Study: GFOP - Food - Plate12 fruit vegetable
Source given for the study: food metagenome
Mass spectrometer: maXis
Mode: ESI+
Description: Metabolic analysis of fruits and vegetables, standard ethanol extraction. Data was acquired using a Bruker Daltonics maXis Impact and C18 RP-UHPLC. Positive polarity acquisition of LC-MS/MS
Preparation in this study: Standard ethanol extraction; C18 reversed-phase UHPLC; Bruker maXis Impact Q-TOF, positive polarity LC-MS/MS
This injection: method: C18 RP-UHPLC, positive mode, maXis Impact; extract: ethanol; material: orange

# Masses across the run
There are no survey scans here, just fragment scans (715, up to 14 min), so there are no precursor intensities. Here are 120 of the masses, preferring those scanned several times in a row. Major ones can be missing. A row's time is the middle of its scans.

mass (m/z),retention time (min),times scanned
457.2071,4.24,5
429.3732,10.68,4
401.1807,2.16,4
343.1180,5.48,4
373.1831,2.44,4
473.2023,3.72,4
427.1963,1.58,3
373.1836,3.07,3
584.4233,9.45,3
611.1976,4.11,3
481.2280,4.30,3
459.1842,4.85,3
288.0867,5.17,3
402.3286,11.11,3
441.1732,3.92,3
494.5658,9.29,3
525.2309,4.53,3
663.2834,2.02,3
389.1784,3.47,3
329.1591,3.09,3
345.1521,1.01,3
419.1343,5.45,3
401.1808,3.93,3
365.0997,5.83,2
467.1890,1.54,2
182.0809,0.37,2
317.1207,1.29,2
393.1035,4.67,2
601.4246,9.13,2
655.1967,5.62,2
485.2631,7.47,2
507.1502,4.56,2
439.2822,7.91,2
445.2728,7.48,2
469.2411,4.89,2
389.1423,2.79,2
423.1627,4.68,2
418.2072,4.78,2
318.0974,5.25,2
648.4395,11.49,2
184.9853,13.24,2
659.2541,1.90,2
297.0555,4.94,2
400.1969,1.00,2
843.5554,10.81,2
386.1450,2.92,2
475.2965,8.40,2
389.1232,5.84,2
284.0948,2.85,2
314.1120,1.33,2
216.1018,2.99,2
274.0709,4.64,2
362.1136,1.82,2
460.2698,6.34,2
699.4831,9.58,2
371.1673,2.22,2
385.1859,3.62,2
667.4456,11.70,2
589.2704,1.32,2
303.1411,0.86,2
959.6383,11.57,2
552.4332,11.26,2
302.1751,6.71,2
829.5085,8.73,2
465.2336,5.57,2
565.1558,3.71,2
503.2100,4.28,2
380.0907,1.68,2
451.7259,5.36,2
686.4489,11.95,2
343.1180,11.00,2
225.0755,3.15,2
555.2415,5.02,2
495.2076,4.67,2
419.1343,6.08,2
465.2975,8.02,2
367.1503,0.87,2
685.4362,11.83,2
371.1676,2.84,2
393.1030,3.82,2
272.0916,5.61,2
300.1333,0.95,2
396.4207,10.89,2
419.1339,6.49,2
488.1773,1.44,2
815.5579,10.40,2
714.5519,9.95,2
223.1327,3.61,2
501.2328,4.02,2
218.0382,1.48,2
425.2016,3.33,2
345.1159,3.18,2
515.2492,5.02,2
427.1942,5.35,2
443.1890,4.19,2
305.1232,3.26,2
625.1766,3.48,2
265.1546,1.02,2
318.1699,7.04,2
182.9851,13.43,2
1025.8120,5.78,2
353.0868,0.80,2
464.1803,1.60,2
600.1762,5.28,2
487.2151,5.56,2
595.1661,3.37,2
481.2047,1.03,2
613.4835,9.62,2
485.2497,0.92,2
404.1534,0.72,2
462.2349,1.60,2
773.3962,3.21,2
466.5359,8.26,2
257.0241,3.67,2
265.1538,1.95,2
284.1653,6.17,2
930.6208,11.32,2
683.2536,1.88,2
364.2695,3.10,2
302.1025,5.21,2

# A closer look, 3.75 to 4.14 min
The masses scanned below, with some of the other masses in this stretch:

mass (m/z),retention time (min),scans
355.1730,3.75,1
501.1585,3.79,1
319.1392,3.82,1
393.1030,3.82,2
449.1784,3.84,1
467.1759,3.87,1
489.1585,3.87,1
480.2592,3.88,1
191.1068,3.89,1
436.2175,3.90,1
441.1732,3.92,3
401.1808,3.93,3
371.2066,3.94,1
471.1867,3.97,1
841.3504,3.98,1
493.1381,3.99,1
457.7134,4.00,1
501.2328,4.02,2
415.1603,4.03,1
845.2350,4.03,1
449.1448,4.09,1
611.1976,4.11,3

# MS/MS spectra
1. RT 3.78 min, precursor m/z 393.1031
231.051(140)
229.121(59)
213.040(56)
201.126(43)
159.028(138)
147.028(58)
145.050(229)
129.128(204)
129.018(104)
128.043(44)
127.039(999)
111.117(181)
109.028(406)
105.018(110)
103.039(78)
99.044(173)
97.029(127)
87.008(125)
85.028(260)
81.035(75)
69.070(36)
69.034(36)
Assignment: Composition C15H21O12+; not identified further.
Peak formulas, by exact mass: m/z 85.028 C4H5O2+; m/z 87.008 C3H3O3+; m/z 99.044 C5H7O2+; m/z 103.039 C4H7O3+; m/z 105.018 C3H5O4+; m/z 109.028 C6H5O2+; m/z 111.117 C8H15+; m/z 127.039 C6H7O3+; m/z 129.018 C5H5O4+; m/z 129.128 C8H17O+; m/z 145.050 C6H9O4+; m/z 147.028 C5H7O5+; m/z 159.028 C6H7O5+; m/z 213.040 C9H9O6+ (loss of C6H12O6)

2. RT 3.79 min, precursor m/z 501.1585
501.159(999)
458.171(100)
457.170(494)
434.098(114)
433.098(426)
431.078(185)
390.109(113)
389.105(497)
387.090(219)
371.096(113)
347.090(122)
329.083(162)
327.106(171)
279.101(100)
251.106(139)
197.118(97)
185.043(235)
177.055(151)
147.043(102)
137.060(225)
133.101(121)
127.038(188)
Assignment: C20H30NaO13+; most likely C20H30O13 as [M+Na]+. No structure assigned.
Peak formulas, by exact mass: m/z 127.038 C6H7O3+; m/z 133.101 C10H13+; m/z 137.060 C8H9O2+; m/z 147.043 C9H7O2+; m/z 177.055 C10H9O3+; m/z 251.106 C17H15O2+; m/z 279.101 C18H15O3+; m/z 327.106 C15H19O8+ (loss of C5H11NaO5); m/z 329.083 C12H18NaO9+ (loss of C8H12O4); m/z 387.090 C14H20NaO11+ (loss of C6H10O2); m/z 389.105 C14H22NaO11+ (loss of C6H8O2); m/z 431.078 C15H20NaO13+ (loss of C5H10); m/z 457.170 C19H30NaO11+ (loss of CO2); m/z 501.159 C20H30NaO13+ precursor

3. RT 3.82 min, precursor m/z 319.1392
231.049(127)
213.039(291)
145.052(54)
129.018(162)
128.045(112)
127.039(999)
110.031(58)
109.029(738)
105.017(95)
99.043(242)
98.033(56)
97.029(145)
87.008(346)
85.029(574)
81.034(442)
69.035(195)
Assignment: By mass alone: 127.039 C6H7O3+, 109.029 C6H5O2+, 87.008 C3H3O3+, 81.034 C5H5O+. Formula: undetermined. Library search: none.

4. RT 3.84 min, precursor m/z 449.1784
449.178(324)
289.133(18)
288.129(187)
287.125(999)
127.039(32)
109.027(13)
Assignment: C21H30NaO9+; most likely C21H30O9 as [M+Na]+. No structure assigned.
Peak formulas, by exact mass: m/z 287.125 C15H20NaO4+ (loss of C6H10O5); m/z 449.178 C21H30NaO9+ precursor

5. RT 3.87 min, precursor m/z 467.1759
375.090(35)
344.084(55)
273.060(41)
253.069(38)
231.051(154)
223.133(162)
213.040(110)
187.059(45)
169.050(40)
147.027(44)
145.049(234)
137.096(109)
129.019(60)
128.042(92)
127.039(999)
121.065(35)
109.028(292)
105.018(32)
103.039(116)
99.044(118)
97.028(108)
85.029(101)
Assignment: C19H31O13+; most likely C19H30O13 as [M+H]+. No structure assigned.
Peak formulas, by exact mass: m/z 85.029 C4H5O2+; m/z 97.028 C5H5O2+; m/z 99.044 C5H7O2+; m/z 103.039 C4H7O3+; m/z 109.028 C6H5O2+; m/z 127.039 C6H7O3+; m/z 129.019 C5H5O4+; m/z 137.096 C9H13O+; m/z 145.049 C6H9O4+; m/z 213.040 C9H9O6+; m/z 223.133 C13H19O3+; m/z 231.051 C9H11O7+; m/z 273.060 C11H13O8+ (loss of C8H18O5)

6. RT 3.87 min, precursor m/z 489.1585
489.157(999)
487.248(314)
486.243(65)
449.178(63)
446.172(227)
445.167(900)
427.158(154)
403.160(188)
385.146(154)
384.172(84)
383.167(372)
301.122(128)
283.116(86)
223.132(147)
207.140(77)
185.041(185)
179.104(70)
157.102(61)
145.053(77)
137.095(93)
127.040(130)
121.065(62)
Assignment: Appears at about the same time as scan 5, and together they fit one molecule, C19H30O13, as [M+H]+ there and [M+Na]+ here. The ion is then C19H30NaO13+.
Peak formulas, by exact mass: m/z 121.065 C8H9O+; m/z 157.102 C12H13+; m/z 179.104 C9H16NaO2+; m/z 185.041 C6H10NaO5+; m/z 283.116 C12H20NaO6+; m/z 383.167 C17H28NaO8+ (loss of C2H2O5); m/z 385.146 C16H26NaO9+ (loss of C3H4O4); m/z 403.160 C18H27O10+ (loss of CH3NaO3); m/z 427.158 C18H28NaO10+ (loss of CH2O3); m/z 445.167 C18H30NaO11+ (loss of CO2); m/z 489.157 C19H30NaO13+ precursor

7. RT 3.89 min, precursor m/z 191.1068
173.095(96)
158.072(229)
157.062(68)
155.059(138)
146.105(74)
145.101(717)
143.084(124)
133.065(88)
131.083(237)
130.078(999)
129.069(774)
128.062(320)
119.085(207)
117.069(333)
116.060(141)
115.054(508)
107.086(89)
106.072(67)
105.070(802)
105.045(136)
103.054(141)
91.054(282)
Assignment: C12H15O2+; most likely C12H14O2 as [M+H]+. No structure assigned.
Possible structures for C12H14O2 [M+H]+ (probability): 3,3,4,7-tetramethyl-2-benzofuran-1-one, Cc1ccc(C)c2c1C(=O)OC2(C)C 7%; 3,3,5,7-tetramethyl-2-benzofuran-1-one, Cc1cc(C)c2c(c1)C(C)(C)OC2=O 7%; Cc1ccc(C)c2c1CC(C)OC2=O (in silico) 6%; not listed 80%
Peak formulas, by exact mass: m/z 91.054 C7H7+ (loss of C5H8O2); m/z 103.054 C8H7+ (loss of C4H8O2); m/z 105.070 C8H9+ (loss of C4H6O2); m/z 107.086 C8H11+ (loss of C4H4O2); m/z 115.054 C9H7+ (loss of C3H8O2); m/z 117.069 C9H9+ (loss of C3H6O2); m/z 119.085 C9H11+ (loss of C3H4O2); m/z 128.062 C10H8+•; m/z 129.069 C10H9+ (loss of C2H6O2); m/z 130.078 C10H10+•; m/z 133.065 C9H9O+ (loss of C3H6O); m/z 145.101 C11H13+ (loss of CH2O2); m/z 158.072 C11H10O+•

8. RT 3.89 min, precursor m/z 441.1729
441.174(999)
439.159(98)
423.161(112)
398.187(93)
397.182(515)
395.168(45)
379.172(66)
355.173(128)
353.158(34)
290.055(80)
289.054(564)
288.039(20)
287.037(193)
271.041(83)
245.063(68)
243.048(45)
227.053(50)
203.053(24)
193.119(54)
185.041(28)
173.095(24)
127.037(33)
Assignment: C19H30NaO10+; most likely C19H30O10 as [M+Na]+. No structure assigned.
Possible structures for C19H30O10 [M+Na]+ (probability): CC(C)C1=CC(OC2OC(COC(=O)CC(=O)O)C(O)C(O)C2O)C(C)(O)CC1 17%; C=CC(C)(O)CCC=C(C)COC1OC(COC(=O)CC(=O)O)C(O)C(O)C1O (in silico) 5%; not listed 78%
Peak formulas, by exact mass: m/z 127.037 C4H8NaO3+; m/z 173.095 C12H13O+; m/z 185.041 C6H10NaO5+; m/z 193.119 C10H18NaO2+; m/z 203.053 C6H12NaO6+; m/z 227.053 C8H12NaO6+; m/z 243.048 C8H12NaO7+ (loss of C11H18O3); m/z 245.063 C8H14NaO7+ (loss of C11H16O3); m/z 271.041 C9H12NaO8+ (loss of C10H18O2); m/z 287.037 C9H12NaO9+ (loss of C10H18O); m/z 289.054 C9H14NaO9+ (loss of C10H16O); m/z 355.173 C16H28NaO7+ (loss of C3H2O3); m/z 379.172 C18H28NaO7+ (loss of CH2O3); m/z 395.168 C18H28NaO8+ (loss of CH2O2); m/z 397.182 C18H30NaO8+ (loss of CO2); m/z 423.161 C19H28NaO9+ (loss of H2O); m/z 441.174 C19H30NaO10+ precursor

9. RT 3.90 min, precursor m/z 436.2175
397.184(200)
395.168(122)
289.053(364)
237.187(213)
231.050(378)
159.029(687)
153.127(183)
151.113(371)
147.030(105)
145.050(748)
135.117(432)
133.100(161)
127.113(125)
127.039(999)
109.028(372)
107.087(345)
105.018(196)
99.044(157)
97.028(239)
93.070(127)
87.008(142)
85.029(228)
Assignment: Elutes with scan 8, and the two masses fit one molecule, C19H30O10, as [M+Na]+ there and [M+NH4]+ here. That would make the ion C19H34NO10+.
Peak formulas, by exact mass: m/z 85.029 C4H5O2+; m/z 87.008 C3H3O3+; m/z 93.070 C7H9+; m/z 97.028 C5H5O2+; m/z 99.044 C5H7O2+; m/z 105.018 C3H5O4+; m/z 109.028 C6H5O2+; m/z 127.039 C6H7O3+; m/z 127.113 C8H15O+; m/z 133.100 C10H13+; m/z 135.117 C10H15+; m/z 145.050 C6H9O4+; m/z 153.127 C10H17O+; m/z 159.029 C6H7O5+; m/z 231.050 C9H11O7+

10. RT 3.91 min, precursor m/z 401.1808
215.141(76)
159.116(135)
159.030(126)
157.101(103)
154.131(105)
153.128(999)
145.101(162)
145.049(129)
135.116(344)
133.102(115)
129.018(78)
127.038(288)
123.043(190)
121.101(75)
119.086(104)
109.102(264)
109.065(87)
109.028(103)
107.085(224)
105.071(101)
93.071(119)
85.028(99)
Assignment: C19H29O9+; most likely C19H28O9 as [M+H]+. No structure assigned.
Peak formulas, by exact mass: m/z 85.028 C4H5O2+; m/z 93.071 C7H9+; m/z 107.085 C8H11+; m/z 109.028 C6H5O2+; m/z 109.065 C7H9O+; m/z 109.102 C8H13+; m/z 119.086 C9H11+; m/z 121.101 C9H13+; m/z 123.043 C7H7O2+; m/z 127.038 C6H7O3+; m/z 129.018 C5H5O4+; m/z 133.102 C10H13+; m/z 135.116 C10H15+; m/z 145.049 C6H9O4+; m/z 145.101 C11H13+; m/z 153.128 C10H17O+; m/z 157.101 C12H13+; m/z 159.030 C6H7O5+; m/z 159.116 C12H15+

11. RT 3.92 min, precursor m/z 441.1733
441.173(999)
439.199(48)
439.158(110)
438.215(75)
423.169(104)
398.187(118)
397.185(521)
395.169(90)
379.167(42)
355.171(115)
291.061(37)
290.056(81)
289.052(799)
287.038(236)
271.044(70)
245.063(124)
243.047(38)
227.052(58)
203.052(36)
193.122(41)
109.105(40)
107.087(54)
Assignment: C19H30NaO10+; most likely C19H30O10 as [M+Na]+. No structure assigned. This ion alone may not settle the call.
Peak formulas, by exact mass: m/z 193.122 C12H17O2+; m/z 203.052 C6H12NaO6+; m/z 227.052 C8H12NaO6+; m/z 243.047 C8H12NaO7+ (loss of C11H18O3); m/z 245.063 C8H14NaO7+ (loss of C11H16O3); m/z 271.044 C11H11O8+; m/z 289.052 C9H14NaO9+ (loss of C10H16O); m/z 395.169 C18H28NaO8+ (loss of CH2O2); m/z 441.173 C19H30NaO10+ precursor

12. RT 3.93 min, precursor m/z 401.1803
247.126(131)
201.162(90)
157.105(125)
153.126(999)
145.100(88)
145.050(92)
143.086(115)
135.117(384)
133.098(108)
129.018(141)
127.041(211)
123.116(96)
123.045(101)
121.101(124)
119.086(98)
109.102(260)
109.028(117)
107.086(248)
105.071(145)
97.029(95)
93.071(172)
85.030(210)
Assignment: Composition C19H29O9+; not identified further. A better scan would help confirm this.
Peak formulas, by exact mass: m/z 93.071 C7H9+; m/z 97.029 C5H5O2+; m/z 107.086 C8H11+; m/z 109.028 C6H5O2+; m/z 109.102 C8H13+; m/z 119.086 C9H11+; m/z 121.101 C9H13+; m/z 123.045 C7H7O2+; m/z 123.116 C9H15+; m/z 129.018 C5H5O4+; m/z 135.117 C10H15+; m/z 143.086 C11H11+; m/z 145.050 C6H9O4+; m/z 145.100 C11H13+; m/z 153.126 C10H17O+

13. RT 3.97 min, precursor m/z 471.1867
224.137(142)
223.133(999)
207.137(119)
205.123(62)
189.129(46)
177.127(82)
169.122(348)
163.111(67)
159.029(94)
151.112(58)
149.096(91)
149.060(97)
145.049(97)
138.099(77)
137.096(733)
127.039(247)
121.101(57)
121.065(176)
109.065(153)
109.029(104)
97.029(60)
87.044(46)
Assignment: Ion formula probably C22H31O11+.
Peak formulas, by exact mass: m/z 87.044 C4H7O2+; m/z 97.029 C5H5O2+; m/z 109.029 C6H5O2+; m/z 109.065 C7H9O+; m/z 121.065 C8H9O+; m/z 121.101 C9H13+; m/z 127.039 C6H7O3+; m/z 137.096 C9H13O+; m/z 145.049 C6H9O4+; m/z 149.060 C9H9O2+; m/z 149.096 C10H13O+; m/z 151.112 C10H15O+; m/z 159.029 C6H7O5+; m/z 163.111 C11H15O+; m/z 169.122 C10H17O2+; m/z 177.127 C12H17O+; m/z 207.137 C13H19O2+; m/z 223.133 C13H19O3+

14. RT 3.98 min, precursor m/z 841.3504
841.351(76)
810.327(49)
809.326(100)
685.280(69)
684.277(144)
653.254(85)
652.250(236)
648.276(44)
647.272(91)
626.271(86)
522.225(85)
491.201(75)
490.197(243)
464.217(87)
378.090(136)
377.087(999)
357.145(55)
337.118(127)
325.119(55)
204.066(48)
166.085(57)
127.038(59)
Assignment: Tentatively COC(=O)C1C(=O)c2c([nH]c(Cc3[nH]c(C=O)c(C)c3CCOC3OC(CO)C(O)C(O)C3O)c2C)C1c1[nH]c(CC2NC(=O)C(C(O)CO)=C2C)c(C)c1CCC(=O)O or a related isomer (C41H52N4O15, [M+H]+).
Peak formulas, by exact mass: m/z 127.038 C6H7O3+; m/z 166.085 C9H12NO2+; m/z 204.066 C11H10NO3+; m/z 325.119 C18H17N2O4+; m/z 337.118 C19H17N2O4+; m/z 357.145 C19H21N2O5+; m/z 464.217 C26H30N3O5+; m/z 490.197 C27H28N3O6+; m/z 626.271 C32H40N3O10+; m/z 652.250 C33H38N3O11+ (loss of C8H15NO4); m/z 809.326 C40H49N4O14+ (loss of CH4O); m/z 841.351 C41H53N4O15+ precursor

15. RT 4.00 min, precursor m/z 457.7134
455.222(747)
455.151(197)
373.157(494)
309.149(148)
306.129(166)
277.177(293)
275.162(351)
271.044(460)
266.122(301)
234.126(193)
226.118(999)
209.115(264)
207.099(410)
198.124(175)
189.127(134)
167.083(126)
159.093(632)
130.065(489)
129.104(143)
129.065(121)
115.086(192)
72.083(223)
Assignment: By mass alone: 130.065 C9H8N+, 115.086 C5H11N2O+. Commonly read as 130.065 (indole methylene), though other structures fit. Formula: undetermined. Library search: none.

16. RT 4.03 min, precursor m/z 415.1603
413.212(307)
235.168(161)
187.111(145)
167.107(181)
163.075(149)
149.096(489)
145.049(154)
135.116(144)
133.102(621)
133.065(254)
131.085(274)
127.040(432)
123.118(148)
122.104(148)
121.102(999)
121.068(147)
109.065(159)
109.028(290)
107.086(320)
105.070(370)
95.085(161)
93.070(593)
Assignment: Composition C19H27O10+; not identified further.
Peak formulas, by exact mass: m/z 93.070 C7H9+; m/z 95.085 C7H11+; m/z 105.070 C8H9+; m/z 107.086 C8H11+; m/z 109.028 C6H5O2+; m/z 109.065 C7H9O+; m/z 121.102 C9H13+; m/z 127.040 C6H7O3+; m/z 131.085 C10H11+; m/z 133.065 C9H9O+; m/z 133.102 C10H13+; m/z 135.116 C10H15+; m/z 145.049 C6H9O4+; m/z 149.096 C10H13O+; m/z 163.075 C10H11O2+; m/z 167.107 C10H15O2+; m/z 187.111 C13H15O+

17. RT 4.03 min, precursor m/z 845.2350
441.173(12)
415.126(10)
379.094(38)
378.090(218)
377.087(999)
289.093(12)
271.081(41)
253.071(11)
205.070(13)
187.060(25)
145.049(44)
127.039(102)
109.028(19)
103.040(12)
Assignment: Composition C36H45O23+; not identified further.
Peak formulas, by exact mass: m/z 127.039 C6H7O3+; m/z 145.049 C6H9O4+; m/z 271.081 C12H15O7+; m/z 377.087 C18H17O9+

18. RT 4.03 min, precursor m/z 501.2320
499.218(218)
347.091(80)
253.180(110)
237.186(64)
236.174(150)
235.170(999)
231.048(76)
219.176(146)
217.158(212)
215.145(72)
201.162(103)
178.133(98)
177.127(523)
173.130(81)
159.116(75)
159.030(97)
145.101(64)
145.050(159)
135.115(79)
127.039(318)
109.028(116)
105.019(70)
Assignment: C24H37O11+; most likely C24H36O11 as [M+H]+. No structure assigned.

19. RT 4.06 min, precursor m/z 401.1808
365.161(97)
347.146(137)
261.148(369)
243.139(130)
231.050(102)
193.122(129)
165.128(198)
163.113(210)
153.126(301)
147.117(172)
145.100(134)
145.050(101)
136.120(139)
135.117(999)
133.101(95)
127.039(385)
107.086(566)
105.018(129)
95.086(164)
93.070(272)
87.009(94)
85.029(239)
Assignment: Composition C19H29O9+; not identified further.
Peak formulas, by exact mass: m/z 85.029 C4H5O2+; m/z 93.070 C7H9+; m/z 95.086 C7H11+; m/z 105.018 C3H5O4+; m/z 107.086 C8H11+; m/z 127.039 C6H7O3+; m/z 133.101 C10H13+; m/z 135.117 C10H15+; m/z 145.050 C6H9O4+; m/z 147.117 C11H15+; m/z 153.126 C10H17O+; m/z 165.128 C11H17O+; m/z 193.122 C12H17O2+; m/z 231.050 C9H11O7+ (loss of C10H18O2); m/z 243.139 C16H19O2+; m/z 261.148 C16H21O3+ (loss of C3H8O6); m/z 365.161 C19H25O7+ (loss of 2 H2O)

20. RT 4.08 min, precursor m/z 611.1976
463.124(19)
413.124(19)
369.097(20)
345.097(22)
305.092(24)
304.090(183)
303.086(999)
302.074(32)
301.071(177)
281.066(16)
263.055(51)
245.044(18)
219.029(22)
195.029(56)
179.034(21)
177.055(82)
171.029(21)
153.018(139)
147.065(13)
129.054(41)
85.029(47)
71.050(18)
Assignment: Tentatively Hesperidin, COc1ccc(C2CC(=O)c3c(O)cc(OC4OC(COC5OC(C)C(O)C(O)C5O)C(O)C(O)C4O)cc3O2)cc1O or a related isomer (C28H34O15, [M+H]+). Class: Flavonoids.
Peak formulas, by exact mass: m/z 85.029 C4H5O2+; m/z 129.054 C6H9O3+; m/z 153.018 C7H5O4+; m/z 177.055 C10H9O3+; m/z 195.029 C9H7O5+; m/z 263.055 C13H11O6+; m/z 301.071 C16H13O6+; m/z 303.086 C16H15O6+

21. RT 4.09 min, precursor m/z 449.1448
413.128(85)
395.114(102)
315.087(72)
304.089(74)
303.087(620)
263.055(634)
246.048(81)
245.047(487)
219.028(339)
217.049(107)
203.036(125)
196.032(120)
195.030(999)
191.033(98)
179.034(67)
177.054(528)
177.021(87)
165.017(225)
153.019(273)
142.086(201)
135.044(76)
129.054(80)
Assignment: C22H25O10+; most likely C22H24O10 as [M+H]+. No structure assigned. Class: Flavonoids.
Peak formulas, by exact mass: m/z 129.054 C6H9O3+; m/z 135.044 C8H7O2+; m/z 153.019 C7H5O4+; m/z 177.054 C10H9O3+; m/z 179.034 C9H7O4+; m/z 195.030 C9H7O5+; m/z 217.049 C12H9O4+; m/z 219.028 C11H7O5+; m/z 263.055 C13H11O6+ (loss of C9H14O4); m/z 303.087 C16H15O6+ (loss of C6H10O4); m/z 315.087 C17H15O6+ (loss of C5H10O4)

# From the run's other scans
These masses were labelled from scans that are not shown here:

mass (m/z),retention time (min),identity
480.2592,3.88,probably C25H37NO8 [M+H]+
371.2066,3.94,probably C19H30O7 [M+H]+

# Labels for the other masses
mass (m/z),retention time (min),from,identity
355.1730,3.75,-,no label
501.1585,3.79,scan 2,probably C20H30O13 [M+Na]+
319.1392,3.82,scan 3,no label
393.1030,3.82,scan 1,C15H21O12+
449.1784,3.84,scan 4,probably C21H30O9 [M+Na]+
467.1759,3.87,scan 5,probably C19H30O13 [M+H]+
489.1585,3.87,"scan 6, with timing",probably [M+Na]+ of the molecule that gives 467.1759 (C19H30O13)
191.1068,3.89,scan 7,probably C12H14O2 [M+H]+
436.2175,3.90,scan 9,probably C19H30O10 [M+NH4]+
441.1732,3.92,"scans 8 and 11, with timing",probably [M+Na]+ of the molecule that gives 436.2175 (C19H30O10)
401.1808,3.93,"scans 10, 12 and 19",probably C19H28O9 [M+H]+
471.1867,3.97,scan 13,tentatively C22H31O11+
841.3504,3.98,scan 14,"tentatively COC(=O)C1C(=O)c2c([nH]c(Cc3[nH]c(C=O)c(C)c3CCOC3OC(CO)C(O)C(O)C3O)c2C)C1c1[nH]c(CC2NC(=O)C(C(O)CO)=C2C)c(C)c1CCC(=O)O or an isomer, C41H52N4O15 [M+H]+"
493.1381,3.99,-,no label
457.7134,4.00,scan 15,no label
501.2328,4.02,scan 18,probably C24H36O11 [M+H]+
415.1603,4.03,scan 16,C19H27O10+
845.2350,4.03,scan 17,C36H45O23+
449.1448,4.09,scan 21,probably C22H24O10 [M+H]+
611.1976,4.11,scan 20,"tentatively Hesperidin or an isomer, C28H34O15 [M+H]+"

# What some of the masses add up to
- At 3.87 min, 2 masses probably come from one molecule, C19H30O13: 467.1759 [M+H]+ and 489.1585 [M+Na]+.
- At 3.90 min, 2 masses probably come from one molecule, C19H30O10: 436.2175 [M+NH4]+ and 441.1732 [M+Na]+.